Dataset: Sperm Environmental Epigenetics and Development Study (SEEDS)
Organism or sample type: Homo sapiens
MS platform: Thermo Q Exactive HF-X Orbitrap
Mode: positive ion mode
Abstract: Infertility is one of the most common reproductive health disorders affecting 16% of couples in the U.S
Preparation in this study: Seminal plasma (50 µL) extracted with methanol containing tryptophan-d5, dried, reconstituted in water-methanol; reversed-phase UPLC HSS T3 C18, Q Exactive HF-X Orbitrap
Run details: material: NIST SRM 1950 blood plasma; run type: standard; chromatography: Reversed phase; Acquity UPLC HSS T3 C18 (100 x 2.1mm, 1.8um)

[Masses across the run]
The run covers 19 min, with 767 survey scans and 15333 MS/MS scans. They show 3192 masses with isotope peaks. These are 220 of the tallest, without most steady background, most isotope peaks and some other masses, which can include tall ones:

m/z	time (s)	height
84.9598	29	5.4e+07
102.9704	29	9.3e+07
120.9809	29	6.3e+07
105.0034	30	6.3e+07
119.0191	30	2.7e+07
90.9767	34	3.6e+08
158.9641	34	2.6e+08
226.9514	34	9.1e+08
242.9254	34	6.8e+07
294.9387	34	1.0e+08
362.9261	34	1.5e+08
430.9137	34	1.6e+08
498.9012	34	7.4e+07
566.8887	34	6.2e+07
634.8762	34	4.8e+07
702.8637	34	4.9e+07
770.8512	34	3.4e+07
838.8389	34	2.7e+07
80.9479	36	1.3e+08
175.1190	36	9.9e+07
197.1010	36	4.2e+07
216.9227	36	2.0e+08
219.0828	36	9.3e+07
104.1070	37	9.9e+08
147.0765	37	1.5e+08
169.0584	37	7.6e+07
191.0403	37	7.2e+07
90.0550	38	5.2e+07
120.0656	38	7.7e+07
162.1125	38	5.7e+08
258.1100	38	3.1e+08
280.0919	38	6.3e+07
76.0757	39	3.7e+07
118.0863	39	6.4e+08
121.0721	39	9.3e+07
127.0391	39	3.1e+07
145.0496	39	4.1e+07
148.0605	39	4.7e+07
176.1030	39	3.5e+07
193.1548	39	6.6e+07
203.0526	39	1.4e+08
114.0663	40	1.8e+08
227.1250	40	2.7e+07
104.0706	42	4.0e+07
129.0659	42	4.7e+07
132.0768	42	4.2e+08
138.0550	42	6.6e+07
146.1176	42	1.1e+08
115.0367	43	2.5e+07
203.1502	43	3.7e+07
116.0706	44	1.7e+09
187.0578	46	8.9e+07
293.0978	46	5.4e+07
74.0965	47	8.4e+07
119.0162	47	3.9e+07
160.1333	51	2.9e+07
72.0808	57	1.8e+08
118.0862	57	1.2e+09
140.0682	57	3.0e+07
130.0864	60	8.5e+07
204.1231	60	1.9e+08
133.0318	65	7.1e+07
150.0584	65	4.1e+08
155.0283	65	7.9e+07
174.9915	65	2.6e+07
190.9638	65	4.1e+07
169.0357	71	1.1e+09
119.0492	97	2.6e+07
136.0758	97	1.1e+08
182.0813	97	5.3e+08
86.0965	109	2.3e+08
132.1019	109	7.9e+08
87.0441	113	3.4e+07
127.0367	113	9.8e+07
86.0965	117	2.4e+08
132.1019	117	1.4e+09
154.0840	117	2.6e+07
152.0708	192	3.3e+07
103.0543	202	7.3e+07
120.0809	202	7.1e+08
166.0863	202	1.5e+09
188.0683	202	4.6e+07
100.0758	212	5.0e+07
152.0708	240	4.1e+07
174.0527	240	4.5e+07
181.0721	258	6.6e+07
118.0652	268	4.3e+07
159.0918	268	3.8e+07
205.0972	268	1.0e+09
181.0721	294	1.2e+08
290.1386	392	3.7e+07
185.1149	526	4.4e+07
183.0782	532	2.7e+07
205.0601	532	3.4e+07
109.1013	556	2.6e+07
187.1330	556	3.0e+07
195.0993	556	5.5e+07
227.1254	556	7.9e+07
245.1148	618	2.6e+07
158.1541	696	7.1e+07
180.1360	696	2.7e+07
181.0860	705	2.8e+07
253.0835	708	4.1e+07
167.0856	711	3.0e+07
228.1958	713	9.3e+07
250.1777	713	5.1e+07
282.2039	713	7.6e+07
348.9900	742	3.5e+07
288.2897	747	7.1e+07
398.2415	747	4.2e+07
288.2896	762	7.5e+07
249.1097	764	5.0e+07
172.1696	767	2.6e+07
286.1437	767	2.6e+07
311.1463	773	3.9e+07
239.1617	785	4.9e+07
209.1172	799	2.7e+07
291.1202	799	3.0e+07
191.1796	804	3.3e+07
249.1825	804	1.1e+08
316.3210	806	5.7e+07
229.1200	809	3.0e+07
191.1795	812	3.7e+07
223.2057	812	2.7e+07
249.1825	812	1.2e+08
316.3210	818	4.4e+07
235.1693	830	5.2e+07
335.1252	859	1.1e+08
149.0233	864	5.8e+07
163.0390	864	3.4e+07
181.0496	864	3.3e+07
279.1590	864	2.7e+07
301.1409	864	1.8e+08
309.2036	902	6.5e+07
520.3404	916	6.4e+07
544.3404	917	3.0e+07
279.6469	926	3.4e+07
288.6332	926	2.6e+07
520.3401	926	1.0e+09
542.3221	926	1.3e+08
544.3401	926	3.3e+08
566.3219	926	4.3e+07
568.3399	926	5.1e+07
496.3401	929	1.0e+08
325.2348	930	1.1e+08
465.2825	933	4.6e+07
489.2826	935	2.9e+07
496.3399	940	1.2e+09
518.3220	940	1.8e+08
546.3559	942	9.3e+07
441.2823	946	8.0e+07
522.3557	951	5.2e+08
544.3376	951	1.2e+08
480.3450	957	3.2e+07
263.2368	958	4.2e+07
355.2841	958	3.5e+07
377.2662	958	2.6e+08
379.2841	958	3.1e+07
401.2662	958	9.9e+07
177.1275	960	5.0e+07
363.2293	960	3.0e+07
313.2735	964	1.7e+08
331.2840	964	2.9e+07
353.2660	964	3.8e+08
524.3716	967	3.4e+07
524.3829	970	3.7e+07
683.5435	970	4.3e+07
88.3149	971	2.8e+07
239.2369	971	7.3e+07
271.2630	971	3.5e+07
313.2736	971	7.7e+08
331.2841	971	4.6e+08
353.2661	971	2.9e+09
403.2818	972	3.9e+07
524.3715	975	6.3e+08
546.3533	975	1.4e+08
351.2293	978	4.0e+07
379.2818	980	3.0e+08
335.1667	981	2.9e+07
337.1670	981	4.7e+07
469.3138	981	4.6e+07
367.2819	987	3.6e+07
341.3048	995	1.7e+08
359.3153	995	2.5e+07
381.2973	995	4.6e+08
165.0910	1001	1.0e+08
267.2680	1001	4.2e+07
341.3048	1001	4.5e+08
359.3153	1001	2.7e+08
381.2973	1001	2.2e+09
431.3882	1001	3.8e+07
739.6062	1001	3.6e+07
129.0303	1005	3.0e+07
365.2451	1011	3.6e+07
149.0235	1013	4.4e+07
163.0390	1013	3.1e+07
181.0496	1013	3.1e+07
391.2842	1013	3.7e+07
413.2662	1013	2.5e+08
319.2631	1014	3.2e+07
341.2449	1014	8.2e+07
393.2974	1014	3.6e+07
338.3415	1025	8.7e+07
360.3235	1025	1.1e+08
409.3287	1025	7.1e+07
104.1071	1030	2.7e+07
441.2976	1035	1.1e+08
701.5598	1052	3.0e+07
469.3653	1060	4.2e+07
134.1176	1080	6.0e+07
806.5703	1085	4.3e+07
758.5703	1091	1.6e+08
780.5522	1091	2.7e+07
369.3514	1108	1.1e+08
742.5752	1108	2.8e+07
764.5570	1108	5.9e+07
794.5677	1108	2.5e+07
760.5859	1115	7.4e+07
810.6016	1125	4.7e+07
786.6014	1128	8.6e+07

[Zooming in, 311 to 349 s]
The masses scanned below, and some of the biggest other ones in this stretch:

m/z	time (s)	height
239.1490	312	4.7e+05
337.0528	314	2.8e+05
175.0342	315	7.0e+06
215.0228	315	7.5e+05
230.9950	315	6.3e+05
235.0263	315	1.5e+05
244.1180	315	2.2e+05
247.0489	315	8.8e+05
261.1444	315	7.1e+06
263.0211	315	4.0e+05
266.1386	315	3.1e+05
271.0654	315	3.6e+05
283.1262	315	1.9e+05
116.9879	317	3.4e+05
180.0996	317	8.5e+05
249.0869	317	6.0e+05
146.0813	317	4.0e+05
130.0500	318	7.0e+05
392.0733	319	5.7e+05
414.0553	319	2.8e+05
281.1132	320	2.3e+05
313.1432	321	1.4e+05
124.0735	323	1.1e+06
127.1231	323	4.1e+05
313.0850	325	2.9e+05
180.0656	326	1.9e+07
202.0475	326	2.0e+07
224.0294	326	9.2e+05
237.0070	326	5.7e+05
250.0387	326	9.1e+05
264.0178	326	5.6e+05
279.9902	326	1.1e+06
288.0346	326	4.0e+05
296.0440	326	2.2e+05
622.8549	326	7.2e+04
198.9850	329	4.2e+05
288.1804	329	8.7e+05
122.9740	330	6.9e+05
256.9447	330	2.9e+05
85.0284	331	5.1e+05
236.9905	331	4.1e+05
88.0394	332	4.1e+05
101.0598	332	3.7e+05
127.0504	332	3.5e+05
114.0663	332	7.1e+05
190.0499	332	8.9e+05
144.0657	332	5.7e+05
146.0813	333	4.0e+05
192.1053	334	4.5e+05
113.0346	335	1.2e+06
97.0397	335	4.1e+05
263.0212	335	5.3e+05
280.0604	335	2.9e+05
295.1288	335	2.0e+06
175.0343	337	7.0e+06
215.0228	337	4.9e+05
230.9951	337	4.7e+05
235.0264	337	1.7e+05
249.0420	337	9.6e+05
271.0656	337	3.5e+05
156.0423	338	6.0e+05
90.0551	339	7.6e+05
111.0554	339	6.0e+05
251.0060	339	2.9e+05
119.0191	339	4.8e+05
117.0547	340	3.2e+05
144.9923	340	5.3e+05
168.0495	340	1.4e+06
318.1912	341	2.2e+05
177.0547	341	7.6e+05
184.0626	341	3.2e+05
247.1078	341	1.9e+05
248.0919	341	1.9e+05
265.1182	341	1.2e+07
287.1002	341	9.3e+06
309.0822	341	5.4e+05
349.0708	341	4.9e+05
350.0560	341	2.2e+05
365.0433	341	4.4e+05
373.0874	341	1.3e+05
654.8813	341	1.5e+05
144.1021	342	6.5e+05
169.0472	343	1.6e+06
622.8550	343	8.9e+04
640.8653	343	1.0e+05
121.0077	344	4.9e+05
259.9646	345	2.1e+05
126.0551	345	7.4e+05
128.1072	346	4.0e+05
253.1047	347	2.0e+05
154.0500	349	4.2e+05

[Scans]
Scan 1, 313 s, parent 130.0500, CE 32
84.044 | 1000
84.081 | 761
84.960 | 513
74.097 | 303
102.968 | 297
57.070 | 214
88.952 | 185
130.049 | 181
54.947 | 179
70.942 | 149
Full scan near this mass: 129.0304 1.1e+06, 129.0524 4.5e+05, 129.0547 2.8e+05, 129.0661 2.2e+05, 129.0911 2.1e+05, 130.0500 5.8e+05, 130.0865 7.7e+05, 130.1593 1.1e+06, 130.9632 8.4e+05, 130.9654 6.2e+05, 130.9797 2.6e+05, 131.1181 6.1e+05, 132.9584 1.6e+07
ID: [M+H-H2O]+ of C5H9NO4, probably glutamic acid, NC(CCC(=O)O)C(=O)O. The spectrum may be mixed.

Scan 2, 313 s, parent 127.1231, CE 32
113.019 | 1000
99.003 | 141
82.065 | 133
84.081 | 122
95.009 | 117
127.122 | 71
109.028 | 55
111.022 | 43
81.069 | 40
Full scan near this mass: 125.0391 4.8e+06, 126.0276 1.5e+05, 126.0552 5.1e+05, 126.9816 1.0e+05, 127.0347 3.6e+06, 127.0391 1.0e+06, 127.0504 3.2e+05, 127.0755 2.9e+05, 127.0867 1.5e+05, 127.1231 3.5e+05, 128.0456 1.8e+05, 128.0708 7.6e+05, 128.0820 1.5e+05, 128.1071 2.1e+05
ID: Tentative composition C7H15N2+. The call may need more than this one scan. Some main peaks are unassigned, so the spectrum may be mixed. The spectrum may be mixed.

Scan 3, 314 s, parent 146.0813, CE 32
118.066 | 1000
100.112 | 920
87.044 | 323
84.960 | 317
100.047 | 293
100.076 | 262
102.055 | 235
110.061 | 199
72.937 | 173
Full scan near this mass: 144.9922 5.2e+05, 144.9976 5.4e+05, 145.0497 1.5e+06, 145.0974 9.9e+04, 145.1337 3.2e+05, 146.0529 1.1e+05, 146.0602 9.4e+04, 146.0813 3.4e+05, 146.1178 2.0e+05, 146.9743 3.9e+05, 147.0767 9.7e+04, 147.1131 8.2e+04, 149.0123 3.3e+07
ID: Tentative composition C6H12NO3+. The spectrum may be mixed.

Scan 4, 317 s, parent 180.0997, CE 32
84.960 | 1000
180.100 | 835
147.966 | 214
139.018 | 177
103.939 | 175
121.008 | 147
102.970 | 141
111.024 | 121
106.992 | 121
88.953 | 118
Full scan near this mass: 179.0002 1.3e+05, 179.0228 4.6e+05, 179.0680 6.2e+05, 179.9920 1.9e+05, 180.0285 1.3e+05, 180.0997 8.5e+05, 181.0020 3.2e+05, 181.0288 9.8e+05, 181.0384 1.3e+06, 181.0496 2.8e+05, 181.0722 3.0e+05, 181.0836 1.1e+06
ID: Tentative composition C8H15NNaO2+. Another ion of the same compound would help confirm this. Some main peaks are unassigned, so the spectrum may be mixed.

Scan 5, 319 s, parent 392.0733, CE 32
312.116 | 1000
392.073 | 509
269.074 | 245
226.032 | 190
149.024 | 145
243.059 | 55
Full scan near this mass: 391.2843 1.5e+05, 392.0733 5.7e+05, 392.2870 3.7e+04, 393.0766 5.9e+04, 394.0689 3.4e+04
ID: C17H18N3O4S2+; most likely C17H17N3O4S2 as [M+H]+. No structure assigned. Class: Benzothiazepines.
Chance of each structure for C17H17N3O4S2 [M+H]+: 0.22 O=S(=O)(O)Oc1ccc2c(c1)Sc1ccccc1C(N1CCNCC1)=N2 (in silico); 0.78 not listed
Assigned peaks: 149.024 C8H5O3+; 243.059 C13H11N2OS+; 269.074 C15H13N2OS+; 312.116 C17H18N3OS+ (SO3 lost); 392.073 C17H18N3O4S2+ (precursor)

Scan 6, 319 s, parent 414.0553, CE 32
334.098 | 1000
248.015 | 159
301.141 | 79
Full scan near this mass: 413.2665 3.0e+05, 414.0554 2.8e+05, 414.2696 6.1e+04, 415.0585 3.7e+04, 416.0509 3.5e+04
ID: C17H17N3NaO4S2+; most likely C17H17N3O4S2 as [M+Na]+. No structure assigned. Class: Benzothiazepines. Another ion of the same compound would help confirm this.
Assigned peaks: 334.098 C17H17N3NaOS+ (SO3 lost)

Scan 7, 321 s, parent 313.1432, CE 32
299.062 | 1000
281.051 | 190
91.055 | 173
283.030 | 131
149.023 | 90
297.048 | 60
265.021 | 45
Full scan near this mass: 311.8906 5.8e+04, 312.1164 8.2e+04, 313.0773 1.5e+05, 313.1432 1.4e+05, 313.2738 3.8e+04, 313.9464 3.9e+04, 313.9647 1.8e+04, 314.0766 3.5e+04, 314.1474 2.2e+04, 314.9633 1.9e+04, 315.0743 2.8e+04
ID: Small ions: 149.023 C8H5O3+, 91.055 C7H7+. Formula: undetermined. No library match. The spectrum may be mixed.

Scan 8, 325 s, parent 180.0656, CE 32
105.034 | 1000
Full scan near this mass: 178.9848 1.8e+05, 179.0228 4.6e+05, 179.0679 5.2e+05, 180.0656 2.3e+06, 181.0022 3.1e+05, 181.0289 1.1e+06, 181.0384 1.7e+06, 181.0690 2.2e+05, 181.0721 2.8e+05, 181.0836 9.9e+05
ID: The ion is C9H10NO3+.
Assigned peaks: 105.034 C7H5O+ (C2H5NO2 lost)

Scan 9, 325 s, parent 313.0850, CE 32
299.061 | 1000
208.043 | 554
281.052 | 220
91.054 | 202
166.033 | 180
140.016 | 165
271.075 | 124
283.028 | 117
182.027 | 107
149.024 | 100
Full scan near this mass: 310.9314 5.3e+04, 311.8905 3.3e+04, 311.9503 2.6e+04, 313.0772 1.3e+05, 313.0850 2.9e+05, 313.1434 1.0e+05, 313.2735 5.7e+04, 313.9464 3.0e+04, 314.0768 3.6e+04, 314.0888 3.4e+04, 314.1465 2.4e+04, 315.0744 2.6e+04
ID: Neutral losses: C2H2O to 271.075. Small ions: 91.054 C7H7+. Formula: undetermined. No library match.

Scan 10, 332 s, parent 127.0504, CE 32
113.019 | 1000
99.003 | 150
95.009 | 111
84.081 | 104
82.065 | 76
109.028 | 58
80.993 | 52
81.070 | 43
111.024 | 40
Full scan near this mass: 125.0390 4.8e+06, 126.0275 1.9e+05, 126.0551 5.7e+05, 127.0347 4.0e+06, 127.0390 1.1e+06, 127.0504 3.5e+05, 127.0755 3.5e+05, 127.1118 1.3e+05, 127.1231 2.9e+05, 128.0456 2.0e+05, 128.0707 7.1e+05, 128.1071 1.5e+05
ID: Tentative composition C5H7N2O2+. The call may need more than this one scan. Some main peaks are unassigned, so the spectrum may be mixed. The spectrum may be mixed.

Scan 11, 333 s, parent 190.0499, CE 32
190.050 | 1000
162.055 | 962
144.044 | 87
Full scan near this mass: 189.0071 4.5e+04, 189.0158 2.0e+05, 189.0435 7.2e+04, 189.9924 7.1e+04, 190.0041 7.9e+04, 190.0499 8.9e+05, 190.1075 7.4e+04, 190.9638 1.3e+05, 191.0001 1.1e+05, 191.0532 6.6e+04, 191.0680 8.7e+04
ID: C10H8NO3+; most likely C10H7NO3 as [M+H]+. No structure assigned. Class: Quinolines and derivatives.
Assigned peaks: 144.044 C9H6NO+ (CH2O2 lost); 162.055 C9H8NO2+ (CO lost); 190.050 C10H8NO3+ (precursor)

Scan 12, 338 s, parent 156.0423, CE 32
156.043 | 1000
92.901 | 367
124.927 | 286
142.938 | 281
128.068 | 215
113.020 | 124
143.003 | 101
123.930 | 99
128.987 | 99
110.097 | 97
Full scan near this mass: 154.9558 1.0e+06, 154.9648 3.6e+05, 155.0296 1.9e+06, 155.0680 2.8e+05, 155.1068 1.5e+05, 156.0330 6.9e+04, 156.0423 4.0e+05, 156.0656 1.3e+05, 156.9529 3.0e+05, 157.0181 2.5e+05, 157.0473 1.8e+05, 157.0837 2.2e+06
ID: Formula: undetermined. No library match. The spectrum may be mixed.

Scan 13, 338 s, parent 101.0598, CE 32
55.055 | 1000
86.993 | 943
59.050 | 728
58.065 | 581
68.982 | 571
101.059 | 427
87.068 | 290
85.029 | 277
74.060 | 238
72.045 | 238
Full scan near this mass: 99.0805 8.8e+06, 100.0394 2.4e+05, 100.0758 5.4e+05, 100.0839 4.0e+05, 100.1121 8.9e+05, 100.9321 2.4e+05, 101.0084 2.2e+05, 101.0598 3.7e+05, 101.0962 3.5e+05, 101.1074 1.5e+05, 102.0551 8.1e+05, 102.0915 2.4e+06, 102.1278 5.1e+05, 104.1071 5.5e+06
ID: [M+H]+ of C5H8O2; best candidate, uncertain: Acetylacetone, CC(=O)CC(C)=O. The spectrum may be mixed.

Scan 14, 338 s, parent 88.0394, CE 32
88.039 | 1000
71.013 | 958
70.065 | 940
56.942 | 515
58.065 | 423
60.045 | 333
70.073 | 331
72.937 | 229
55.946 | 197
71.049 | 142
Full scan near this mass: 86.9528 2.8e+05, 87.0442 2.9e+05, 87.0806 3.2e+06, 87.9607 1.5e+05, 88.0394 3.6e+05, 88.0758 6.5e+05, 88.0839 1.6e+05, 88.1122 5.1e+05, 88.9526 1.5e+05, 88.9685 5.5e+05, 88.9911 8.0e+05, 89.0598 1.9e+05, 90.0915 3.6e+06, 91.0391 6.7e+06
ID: C3H6NO2+; most likely C3H5NO2 as [M+H]+. No structure assigned. The spectrum may be mixed.

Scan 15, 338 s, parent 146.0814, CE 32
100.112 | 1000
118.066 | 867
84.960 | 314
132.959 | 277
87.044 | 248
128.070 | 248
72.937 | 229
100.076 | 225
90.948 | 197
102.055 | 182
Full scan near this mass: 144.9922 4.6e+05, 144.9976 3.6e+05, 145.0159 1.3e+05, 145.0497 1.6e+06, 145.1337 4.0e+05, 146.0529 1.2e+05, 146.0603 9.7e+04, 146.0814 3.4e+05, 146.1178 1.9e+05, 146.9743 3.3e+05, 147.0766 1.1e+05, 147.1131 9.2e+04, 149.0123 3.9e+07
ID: Tentative composition C6H12NO3+. The spectrum may be mixed.

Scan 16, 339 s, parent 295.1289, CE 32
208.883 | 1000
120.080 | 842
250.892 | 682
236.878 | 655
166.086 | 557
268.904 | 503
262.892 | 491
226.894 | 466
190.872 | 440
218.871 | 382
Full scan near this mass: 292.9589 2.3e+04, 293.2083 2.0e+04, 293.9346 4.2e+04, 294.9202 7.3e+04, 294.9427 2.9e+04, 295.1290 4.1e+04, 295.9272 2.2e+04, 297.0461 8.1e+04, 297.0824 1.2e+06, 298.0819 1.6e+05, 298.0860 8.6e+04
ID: The ion is C14H19N2O5+. Some main peaks are unassigned, so the spectrum may be mixed. The spectrum may be mixed.

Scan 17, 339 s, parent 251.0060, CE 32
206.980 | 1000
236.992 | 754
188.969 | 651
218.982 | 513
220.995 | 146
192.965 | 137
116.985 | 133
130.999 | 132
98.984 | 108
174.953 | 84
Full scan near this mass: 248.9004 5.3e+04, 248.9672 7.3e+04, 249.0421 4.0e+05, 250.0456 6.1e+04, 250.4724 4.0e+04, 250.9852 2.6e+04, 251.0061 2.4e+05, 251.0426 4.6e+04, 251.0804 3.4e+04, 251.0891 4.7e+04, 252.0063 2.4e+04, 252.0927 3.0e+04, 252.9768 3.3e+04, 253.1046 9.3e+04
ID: Reads as inorganic or metal-containing ion.

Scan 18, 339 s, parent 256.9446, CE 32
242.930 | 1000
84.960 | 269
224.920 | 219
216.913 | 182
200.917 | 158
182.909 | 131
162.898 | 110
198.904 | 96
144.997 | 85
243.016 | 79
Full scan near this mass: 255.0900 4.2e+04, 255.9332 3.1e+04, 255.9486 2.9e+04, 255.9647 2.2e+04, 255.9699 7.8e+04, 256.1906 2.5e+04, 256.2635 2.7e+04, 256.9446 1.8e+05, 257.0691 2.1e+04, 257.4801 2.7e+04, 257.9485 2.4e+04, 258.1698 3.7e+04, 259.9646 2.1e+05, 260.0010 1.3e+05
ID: Reads as inorganic or metal-containing ion.

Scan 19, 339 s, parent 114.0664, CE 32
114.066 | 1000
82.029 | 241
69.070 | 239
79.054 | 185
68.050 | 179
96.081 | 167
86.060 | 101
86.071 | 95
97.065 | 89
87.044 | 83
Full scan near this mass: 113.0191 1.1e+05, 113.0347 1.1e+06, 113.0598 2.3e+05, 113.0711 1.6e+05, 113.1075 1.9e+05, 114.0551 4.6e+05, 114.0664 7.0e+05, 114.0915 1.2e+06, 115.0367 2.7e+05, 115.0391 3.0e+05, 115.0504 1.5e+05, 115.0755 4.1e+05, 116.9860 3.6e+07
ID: The ion is C4H8N3O+. A better scan would help confirm this. The spectrum may be mixed.

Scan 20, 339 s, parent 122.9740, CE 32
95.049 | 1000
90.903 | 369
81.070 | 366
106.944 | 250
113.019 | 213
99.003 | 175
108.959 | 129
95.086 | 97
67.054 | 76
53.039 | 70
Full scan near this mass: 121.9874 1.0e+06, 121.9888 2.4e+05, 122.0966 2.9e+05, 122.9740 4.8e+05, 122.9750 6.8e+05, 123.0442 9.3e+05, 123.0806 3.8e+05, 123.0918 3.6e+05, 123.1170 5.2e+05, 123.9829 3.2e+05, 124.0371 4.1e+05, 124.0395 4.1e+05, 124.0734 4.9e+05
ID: Formula: undetermined. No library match. The spectrum may be mixed.

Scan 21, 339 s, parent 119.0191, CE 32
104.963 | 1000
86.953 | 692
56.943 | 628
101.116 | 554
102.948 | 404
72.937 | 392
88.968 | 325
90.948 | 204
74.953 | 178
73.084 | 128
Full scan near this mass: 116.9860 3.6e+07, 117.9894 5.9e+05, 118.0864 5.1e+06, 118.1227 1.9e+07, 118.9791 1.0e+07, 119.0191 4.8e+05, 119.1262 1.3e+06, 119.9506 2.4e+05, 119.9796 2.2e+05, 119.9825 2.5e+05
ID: Reads as inorganic or metal-containing ion. The spectrum may be mixed.

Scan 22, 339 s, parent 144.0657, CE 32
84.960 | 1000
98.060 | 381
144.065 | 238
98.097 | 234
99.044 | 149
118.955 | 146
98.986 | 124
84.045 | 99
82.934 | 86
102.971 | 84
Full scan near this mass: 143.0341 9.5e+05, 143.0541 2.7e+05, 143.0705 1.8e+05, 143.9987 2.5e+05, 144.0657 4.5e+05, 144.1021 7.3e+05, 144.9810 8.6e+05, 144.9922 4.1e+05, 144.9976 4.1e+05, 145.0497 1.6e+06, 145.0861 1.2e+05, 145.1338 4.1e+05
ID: Tentative composition C6H10NO3+. Another ion of the same compound would help confirm this. Some main peaks are unassigned, so the spectrum may be mixed. The spectrum may be mixed.

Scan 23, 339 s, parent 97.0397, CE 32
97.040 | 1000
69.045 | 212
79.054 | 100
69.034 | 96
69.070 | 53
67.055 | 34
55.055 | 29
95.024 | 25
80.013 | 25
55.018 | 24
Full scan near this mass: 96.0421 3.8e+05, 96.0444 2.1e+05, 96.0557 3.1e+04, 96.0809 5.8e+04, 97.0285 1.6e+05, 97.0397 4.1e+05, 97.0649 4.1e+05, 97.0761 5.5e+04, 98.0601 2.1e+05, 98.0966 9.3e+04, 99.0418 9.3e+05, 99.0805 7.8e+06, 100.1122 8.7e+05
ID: C4H5N2O+; most likely C4H4N2O as [M+H]+. No structure assigned. The spectrum may be mixed.

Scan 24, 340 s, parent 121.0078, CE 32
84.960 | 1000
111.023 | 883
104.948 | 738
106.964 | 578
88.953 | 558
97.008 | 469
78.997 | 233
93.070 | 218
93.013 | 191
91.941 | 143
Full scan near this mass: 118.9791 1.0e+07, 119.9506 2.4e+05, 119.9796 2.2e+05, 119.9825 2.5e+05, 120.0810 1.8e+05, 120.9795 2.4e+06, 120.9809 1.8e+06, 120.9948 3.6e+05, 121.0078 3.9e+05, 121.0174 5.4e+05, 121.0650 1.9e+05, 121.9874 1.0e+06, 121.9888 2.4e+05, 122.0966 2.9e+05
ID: Reads as inorganic or metal-containing ion. The spectrum may be mixed.

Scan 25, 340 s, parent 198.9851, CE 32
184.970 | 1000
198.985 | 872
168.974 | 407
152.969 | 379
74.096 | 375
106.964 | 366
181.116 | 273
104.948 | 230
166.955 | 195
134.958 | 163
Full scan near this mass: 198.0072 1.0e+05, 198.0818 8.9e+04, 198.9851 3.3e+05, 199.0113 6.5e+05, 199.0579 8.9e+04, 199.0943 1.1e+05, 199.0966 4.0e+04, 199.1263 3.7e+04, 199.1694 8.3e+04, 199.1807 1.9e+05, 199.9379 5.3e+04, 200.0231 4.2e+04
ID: Reads as inorganic or metal-containing ion. The spectrum may be mixed.

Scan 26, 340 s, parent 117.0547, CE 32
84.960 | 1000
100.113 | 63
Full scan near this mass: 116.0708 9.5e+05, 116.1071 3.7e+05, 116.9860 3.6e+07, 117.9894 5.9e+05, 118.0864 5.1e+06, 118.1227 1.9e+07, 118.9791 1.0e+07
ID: Tentative composition C5H9O3+. Another ion of the same compound would help confirm this. Some main peaks are unassigned, so the spectrum may be mixed. The spectrum may be mixed.

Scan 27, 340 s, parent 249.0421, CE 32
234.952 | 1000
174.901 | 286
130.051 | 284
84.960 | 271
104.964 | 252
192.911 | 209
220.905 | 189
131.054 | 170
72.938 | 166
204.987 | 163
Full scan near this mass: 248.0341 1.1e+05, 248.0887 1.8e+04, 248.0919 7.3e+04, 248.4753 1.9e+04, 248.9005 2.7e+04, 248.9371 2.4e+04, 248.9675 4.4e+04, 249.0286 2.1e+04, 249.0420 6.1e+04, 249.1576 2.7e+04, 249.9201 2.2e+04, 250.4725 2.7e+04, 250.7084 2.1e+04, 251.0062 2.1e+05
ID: Reads as inorganic or metal-containing ion. The spectrum may be mixed.

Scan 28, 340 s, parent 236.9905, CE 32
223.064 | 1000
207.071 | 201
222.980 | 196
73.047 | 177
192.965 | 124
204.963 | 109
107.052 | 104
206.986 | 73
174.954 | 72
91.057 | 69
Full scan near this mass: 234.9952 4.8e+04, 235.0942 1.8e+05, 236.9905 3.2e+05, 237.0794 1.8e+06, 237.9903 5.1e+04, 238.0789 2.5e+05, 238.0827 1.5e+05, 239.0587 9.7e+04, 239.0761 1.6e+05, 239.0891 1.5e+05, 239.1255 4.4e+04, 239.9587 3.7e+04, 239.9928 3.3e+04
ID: Reads as siloxane background ion. The spectrum may be mixed.

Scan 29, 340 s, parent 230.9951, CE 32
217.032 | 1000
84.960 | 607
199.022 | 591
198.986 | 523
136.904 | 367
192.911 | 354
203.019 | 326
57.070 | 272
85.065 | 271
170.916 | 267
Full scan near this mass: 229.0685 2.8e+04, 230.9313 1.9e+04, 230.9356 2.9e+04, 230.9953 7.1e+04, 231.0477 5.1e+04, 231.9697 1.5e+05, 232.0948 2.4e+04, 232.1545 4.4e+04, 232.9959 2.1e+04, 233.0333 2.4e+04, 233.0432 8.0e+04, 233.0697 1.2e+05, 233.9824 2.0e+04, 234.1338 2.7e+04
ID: Formula: undetermined. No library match. The spectrum may be mixed.

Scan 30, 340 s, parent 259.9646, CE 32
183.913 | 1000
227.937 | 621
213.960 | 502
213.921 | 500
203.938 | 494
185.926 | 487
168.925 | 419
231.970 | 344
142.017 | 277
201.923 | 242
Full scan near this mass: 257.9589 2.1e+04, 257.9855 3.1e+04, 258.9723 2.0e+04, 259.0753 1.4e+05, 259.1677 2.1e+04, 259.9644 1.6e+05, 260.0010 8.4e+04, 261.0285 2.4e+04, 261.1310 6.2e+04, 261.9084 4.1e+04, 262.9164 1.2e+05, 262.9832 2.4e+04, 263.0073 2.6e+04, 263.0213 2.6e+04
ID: Reads as inorganic or metal-containing ion.

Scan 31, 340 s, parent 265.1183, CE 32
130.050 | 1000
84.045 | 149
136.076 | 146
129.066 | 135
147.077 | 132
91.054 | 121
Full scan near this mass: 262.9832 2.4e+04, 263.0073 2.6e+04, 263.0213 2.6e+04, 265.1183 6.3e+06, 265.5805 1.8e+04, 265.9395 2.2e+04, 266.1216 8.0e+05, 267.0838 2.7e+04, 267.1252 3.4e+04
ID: Level 2: Phenylacetylglutamine | C13H16N2O4 | [M+H]+ | NC(=O)CCC(NC(=O)Cc1ccccc1)C(=O)O. Belongs to Organic acids and derivatives / Carboxylic acids and derivatives.
Assigned peaks: 84.045 C4H6NO+; 91.054 C7H7+ benzyl/tropylium; 129.066 C5H9N2O2+; 130.050 C5H8NO3+; 136.076 C8H10NO+; 147.077 C5H11N2O3+

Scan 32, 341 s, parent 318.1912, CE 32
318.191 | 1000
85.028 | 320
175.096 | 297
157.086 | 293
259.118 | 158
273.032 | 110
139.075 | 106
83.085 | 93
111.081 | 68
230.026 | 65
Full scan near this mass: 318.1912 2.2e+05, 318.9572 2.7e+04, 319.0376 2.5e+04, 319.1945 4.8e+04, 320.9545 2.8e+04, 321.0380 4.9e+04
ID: Level 3: CAR 8:1;O2 | C15H27NO6 | [M+H]+.
Assigned peaks: 83.085 C6H11+; 85.028 C4H5O2+; 111.081 C7H11O+; 139.075 C8H11O2+; 157.086 C8H13O3+; 175.096 C8H15O4+; 259.118 C12H19O6+ (C3H9N lost); 318.191 C15H28NO6+ (precursor)

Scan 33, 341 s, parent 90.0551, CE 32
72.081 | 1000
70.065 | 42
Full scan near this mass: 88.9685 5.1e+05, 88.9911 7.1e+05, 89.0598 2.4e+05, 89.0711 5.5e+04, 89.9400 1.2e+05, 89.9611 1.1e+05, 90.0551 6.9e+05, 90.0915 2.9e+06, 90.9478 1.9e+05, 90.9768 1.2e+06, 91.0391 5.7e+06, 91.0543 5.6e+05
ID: Tentative composition C3H8NO2+. Some main peaks are unassigned, so the spectrum may be mixed. The spectrum may be mixed.

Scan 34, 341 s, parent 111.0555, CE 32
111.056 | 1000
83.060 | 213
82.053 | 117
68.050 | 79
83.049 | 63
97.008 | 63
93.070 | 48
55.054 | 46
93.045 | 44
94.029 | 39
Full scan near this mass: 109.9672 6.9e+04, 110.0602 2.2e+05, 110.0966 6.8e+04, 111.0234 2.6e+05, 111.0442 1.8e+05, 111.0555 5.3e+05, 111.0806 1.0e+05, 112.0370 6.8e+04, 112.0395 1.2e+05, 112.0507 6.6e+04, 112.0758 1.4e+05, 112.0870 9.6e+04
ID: C5H7N2O+; most likely C5H6N2O as [M+H]+. No structure assigned. The spectrum may be mixed.
Chance of each structure for C5H6N2O [M+H]+: 0.25 Imidazole-4-acetaldehyde, O=CCc1c[nH]cn1; 0.75 not listed
Assigned peaks: 55.054 C4H7+ (CN2O lost); 68.050 C4H6N+ (HNCO lost); 83.060 C4H7N2+ (CO lost); 93.045 C5H5N2+ (H2O lost); 94.029 C5H4NO+ (NH3 lost); 111.056 C5H7N2O+ (precursor)

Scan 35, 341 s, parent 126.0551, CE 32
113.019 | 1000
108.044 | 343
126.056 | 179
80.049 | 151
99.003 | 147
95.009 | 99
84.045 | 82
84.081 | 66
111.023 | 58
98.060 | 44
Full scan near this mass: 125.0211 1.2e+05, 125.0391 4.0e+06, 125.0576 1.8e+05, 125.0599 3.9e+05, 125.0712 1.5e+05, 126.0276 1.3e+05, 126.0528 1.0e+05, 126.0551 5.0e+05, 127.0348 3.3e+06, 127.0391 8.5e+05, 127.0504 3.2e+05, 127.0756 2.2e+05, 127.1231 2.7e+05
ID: Tentative composition C6H8NO2+. Some main peaks are unassigned, so the spectrum may be mixed. The spectrum may be mixed.

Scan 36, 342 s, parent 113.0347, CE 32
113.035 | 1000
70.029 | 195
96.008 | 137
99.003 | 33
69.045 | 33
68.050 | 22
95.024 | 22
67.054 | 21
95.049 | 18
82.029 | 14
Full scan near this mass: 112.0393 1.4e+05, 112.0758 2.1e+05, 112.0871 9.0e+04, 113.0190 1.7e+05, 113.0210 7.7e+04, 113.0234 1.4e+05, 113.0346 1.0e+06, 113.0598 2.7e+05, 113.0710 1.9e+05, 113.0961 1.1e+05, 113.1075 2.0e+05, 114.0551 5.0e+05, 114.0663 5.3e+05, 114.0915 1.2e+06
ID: [M+H]+ of C4H4N2O2; probably Uracil, O=c1cc[nH]c(=O)[nH]1 or a near isomer. Class: Diazines. The spectrum may be mixed.
Chance of each structure for C4H4N2O2 [M+H]+: 0.39 Uracil, O=c1cc[nH]c(=O)[nH]1; 0.61 not listed
Assigned peaks: 69.045 C3H5N2+ (CO2 lost); 70.029 C3H4NO+ (HNCO lost); 95.024 C4H3N2O+ (H2O lost); 96.008 C4H2NO2+ (NH3 lost); 113.035 C4H5N2O2+ (precursor)

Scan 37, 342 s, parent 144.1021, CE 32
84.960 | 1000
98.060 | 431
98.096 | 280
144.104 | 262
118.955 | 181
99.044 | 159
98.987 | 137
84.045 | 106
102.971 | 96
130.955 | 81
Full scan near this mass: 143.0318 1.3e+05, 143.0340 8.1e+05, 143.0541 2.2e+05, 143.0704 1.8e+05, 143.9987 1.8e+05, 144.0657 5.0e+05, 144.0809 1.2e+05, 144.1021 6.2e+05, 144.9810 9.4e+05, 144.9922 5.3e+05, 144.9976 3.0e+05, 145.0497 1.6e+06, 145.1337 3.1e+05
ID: The ion is C7H14NO2+. The spectrum may be mixed.

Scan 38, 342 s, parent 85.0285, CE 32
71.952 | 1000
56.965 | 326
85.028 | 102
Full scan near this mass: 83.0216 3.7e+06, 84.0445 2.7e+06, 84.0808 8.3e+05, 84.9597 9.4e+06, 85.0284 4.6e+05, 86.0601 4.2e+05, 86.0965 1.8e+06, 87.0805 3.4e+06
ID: Tentative composition C4H5O2+. Another ion of the same compound would help confirm this. The spectrum may be mixed.

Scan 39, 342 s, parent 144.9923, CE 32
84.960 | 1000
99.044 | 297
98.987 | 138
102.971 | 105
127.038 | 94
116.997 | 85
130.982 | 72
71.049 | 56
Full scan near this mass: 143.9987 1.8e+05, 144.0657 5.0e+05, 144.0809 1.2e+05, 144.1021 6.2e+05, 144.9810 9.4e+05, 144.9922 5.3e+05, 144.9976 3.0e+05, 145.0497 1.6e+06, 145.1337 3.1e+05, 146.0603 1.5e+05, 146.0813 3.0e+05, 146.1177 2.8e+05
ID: Reads as inorganic or metal-containing ion. A better scan would help confirm this. The spectrum may be mixed.

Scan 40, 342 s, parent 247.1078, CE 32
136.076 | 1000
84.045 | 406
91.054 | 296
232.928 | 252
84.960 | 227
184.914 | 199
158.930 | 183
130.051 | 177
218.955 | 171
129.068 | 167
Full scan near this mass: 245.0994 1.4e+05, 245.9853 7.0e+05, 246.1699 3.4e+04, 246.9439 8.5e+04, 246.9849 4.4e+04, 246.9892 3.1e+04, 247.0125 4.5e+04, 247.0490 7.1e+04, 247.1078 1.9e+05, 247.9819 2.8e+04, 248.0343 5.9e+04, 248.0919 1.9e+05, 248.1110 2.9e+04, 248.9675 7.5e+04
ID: Comes out with scan 31, and together they fit one molecule, C13H16N2O4, as [M+H]+ there and [M+H-H2O]+ here. That would make the ion C13H15N2O3+.
Chance of each structure: 0.23 Phenylacetylglutamine, NC(=O)CCC(NC(=O)Cc1ccccc1)C(=O)O as [M+H-H2O]+; 0.06 Antineoplaston A10, O=C1CCC(NC(=O)Cc2ccccc2)C(=O)N1 as [M+H]+; 0.71 not listed
Assigned peaks: 84.045 C4H6NO+; 91.054 C7H7+; 130.051 C5H8NO3+; 136.076 C8H10NO+

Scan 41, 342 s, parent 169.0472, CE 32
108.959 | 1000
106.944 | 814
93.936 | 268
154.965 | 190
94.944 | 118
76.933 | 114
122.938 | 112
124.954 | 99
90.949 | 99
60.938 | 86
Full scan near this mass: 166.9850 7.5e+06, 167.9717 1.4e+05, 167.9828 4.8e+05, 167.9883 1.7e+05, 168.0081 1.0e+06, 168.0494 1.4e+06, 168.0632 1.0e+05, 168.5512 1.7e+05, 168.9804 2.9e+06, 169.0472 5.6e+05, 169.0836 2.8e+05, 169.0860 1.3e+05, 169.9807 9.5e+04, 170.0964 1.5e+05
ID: The ion is C6H10NaO4+. Another ion of the same compound would help confirm this. Some main peaks are unassigned, so the spectrum may be mixed. The spectrum may be mixed.

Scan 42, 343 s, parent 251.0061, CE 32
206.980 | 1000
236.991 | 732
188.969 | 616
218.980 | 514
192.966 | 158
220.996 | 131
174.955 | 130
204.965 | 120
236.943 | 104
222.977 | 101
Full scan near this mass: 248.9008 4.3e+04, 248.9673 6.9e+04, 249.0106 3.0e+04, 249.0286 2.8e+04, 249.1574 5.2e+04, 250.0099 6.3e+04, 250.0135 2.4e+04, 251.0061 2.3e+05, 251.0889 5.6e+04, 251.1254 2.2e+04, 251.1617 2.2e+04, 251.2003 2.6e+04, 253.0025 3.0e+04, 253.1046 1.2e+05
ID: Reads as inorganic or metal-containing ion.

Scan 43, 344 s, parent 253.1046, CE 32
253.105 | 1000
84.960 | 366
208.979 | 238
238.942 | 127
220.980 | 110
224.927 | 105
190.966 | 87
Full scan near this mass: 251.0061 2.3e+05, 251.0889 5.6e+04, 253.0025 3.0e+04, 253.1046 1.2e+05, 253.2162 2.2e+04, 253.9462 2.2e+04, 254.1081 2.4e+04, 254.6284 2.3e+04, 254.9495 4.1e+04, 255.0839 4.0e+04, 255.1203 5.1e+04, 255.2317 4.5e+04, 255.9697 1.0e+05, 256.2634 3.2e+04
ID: Reads as inorganic or metal-containing ion.

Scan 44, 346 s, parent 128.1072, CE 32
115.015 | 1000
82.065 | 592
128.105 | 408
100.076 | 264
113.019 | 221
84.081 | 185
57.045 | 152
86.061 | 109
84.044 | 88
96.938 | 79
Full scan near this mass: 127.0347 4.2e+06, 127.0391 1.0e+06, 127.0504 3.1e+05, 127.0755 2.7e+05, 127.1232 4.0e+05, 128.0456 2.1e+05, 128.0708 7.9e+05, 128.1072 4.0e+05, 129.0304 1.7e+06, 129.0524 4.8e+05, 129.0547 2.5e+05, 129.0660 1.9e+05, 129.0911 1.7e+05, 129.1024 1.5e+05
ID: Tentative composition C7H14NO+. The spectrum may be mixed.

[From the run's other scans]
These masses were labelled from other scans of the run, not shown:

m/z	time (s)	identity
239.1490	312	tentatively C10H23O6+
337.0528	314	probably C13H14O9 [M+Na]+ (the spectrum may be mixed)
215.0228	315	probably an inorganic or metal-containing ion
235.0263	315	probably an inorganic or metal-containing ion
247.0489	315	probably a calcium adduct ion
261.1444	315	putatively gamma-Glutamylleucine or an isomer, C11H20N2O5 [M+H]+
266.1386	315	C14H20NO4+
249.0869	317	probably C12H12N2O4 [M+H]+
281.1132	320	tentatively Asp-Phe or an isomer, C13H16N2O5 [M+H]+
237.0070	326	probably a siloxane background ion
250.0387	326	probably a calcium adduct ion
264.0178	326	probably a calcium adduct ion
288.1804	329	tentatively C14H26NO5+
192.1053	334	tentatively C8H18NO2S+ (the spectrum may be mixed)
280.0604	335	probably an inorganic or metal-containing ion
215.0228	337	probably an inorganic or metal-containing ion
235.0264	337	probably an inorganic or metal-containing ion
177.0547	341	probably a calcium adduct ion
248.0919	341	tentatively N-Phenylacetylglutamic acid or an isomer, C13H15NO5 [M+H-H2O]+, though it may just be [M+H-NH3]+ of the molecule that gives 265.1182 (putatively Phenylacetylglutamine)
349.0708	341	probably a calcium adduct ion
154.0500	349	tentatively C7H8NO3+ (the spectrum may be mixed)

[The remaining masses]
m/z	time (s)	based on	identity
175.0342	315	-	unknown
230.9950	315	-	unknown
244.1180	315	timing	probably [M+H-NH3]+ of the molecule that gives 261.1444 (putatively gamma-Glutamylleucine or an isomer)
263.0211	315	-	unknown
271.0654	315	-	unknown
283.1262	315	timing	probably [M+Na]+ of the molecule that gives 261.1444 (putatively gamma-Glutamylleucine or an isomer)
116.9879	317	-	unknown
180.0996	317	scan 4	tentatively C8H15NNaO2+ (the spectrum may be mixed)
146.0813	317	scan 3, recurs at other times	tentatively C6H12NO3+ (the spectrum may be mixed) (perhaps background, or a peak's tail)
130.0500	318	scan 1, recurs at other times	likely glutamic acid, C5H9NO4 [M+H-H2O]+ (the spectrum may be mixed) (perhaps background, or a peak's tail)
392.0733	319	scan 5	probably C17H17N3O4S2 [M+H]+
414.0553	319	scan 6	probably C17H17N3O4S2 [M+Na]+
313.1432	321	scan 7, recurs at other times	unknown (perhaps background, or a peak's tail)
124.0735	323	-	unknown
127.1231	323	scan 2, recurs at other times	tentatively C7H15N2+ (the spectrum may be mixed) (perhaps background, or a peak's tail)
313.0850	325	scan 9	unknown
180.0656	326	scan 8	C9H10NO3+, which with 202.0475 and 224.0294 fits [M+H]+ of C9H9NO3
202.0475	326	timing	probably [M+Na]+ of the molecule that gives 180.0656 (C9H9NO3)
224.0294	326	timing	probably [M+2Na-H]+ of the molecule that gives 180.0656 (C9H9NO3)
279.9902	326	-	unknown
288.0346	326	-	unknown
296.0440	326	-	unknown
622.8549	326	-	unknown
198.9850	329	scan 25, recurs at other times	probably an inorganic or metal-containing ion (perhaps background, or a peak's tail)
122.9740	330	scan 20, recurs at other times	unknown (perhaps background, or a peak's tail)
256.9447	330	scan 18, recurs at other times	probably an inorganic or metal-containing ion (perhaps background, or a peak's tail)
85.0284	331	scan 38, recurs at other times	tentatively C4H5O2+ (the spectrum may be mixed) (perhaps background, or a peak's tail)
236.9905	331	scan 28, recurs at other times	probably a siloxane background ion (perhaps background, or a peak's tail)
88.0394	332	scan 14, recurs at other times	probably C3H5NO2 [M+H]+ (the spectrum may be mixed) (perhaps background, or a peak's tail)
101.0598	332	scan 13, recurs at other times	tentatively Acetylacetone, C5H8O2 [M+H]+ (the spectrum may be mixed) (perhaps background, or a peak's tail)
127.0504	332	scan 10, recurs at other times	tentatively C5H7N2O2+ (the spectrum may be mixed) (perhaps background, or a peak's tail)
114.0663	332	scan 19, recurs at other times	probably C4H8N3O+ (the spectrum may be mixed) (perhaps background, or a peak's tail)
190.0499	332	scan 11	probably C10H7NO3 [M+H]+
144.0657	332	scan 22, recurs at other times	tentatively C6H10NO3+ (the spectrum may be mixed) (perhaps background, or a peak's tail)
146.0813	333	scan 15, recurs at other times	tentatively C6H12NO3+ (the spectrum may be mixed) (perhaps background, or a peak's tail)
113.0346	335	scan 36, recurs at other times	likely Uracil or an isomer, C4H4N2O2 [M+H]+ (the spectrum may be mixed) (perhaps background, or a peak's tail)
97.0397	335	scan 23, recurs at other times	probably C4H4N2O [M+H]+ (the spectrum may be mixed) (perhaps background, or a peak's tail)
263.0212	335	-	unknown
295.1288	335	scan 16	probably C14H19N2O5+ (the spectrum may be mixed)
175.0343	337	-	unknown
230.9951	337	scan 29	unknown
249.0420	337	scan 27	probably an inorganic or metal-containing ion
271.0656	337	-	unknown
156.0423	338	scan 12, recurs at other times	unknown (perhaps background, or a peak's tail)
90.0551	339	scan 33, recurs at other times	tentatively C3H8NO2+ (the spectrum may be mixed) (perhaps background, or a peak's tail)
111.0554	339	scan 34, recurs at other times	probably C5H6N2O [M+H]+ (the spectrum may be mixed) (perhaps background, or a peak's tail)
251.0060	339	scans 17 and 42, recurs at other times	probably an inorganic or metal-containing ion (perhaps background, or a peak's tail)
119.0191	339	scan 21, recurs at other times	probably an inorganic or metal-containing ion (perhaps background, or a peak's tail)
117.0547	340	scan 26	tentatively C5H9O3+ (the spectrum may be mixed)
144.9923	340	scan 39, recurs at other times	probably an inorganic or metal-containing ion (perhaps background, or a peak's tail)
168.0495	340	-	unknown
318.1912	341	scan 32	CAR 8:1;O2, C15H27NO6 [M+H]+
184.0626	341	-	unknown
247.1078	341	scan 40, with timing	probably [M+H-H2O]+ of the molecule that gives 265.1182 (putatively Phenylacetylglutamine)
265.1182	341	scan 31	putatively Phenylacetylglutamine, C13H16N2O4 [M+H]+
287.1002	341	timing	probably [M+Na]+ of the molecule that gives 265.1182 (putatively Phenylacetylglutamine)
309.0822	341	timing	probably [M+2Na-H]+ of the molecule that gives 265.1182 (putatively Phenylacetylglutamine)
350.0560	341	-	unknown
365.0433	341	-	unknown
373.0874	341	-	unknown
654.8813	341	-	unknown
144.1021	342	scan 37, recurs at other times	probably C7H14NO2+ (the spectrum may be mixed) (perhaps background, or a peak's tail)
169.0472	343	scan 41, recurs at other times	probably C6H10NaO4+ (the spectrum may be mixed) (perhaps background, or a peak's tail)
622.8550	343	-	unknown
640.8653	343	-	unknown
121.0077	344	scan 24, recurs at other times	probably an inorganic or metal-containing ion (perhaps background, or a peak's tail)
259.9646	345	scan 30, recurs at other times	probably an inorganic or metal-containing ion (perhaps background, or a peak's tail)
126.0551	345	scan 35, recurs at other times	tentatively C6H8NO2+ (the spectrum may be mixed) (perhaps background, or a peak's tail)
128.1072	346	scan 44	tentatively C7H14NO+ (the spectrum may be mixed)
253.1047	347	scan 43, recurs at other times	probably an inorganic or metal-containing ion (perhaps background, or a peak's tail)

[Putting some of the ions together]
- At 315 s, 3 masses probably come from one molecule, putatively gamma-Glutamylleucine or an isomer (C11H20N2O5): 261.1444 [M+H]+, 283.1262 [M+Na]+ and 244.1180 [M+H-NH3]+.
- At 326 s, 3 masses probably come from one molecule, C9H9NO3: 180.0656 [M+H]+, 202.0475 [M+Na]+ and 224.0294 [M+2Na-H]+.
- At 341 s, 4 masses probably come from one molecule, putatively Phenylacetylglutamine (C13H16N2O4): 265.1182 [M+H]+, 287.1002 [M+Na]+, 247.1078 [M+H-H2O]+ and 309.0822 [M+2Na-H]+.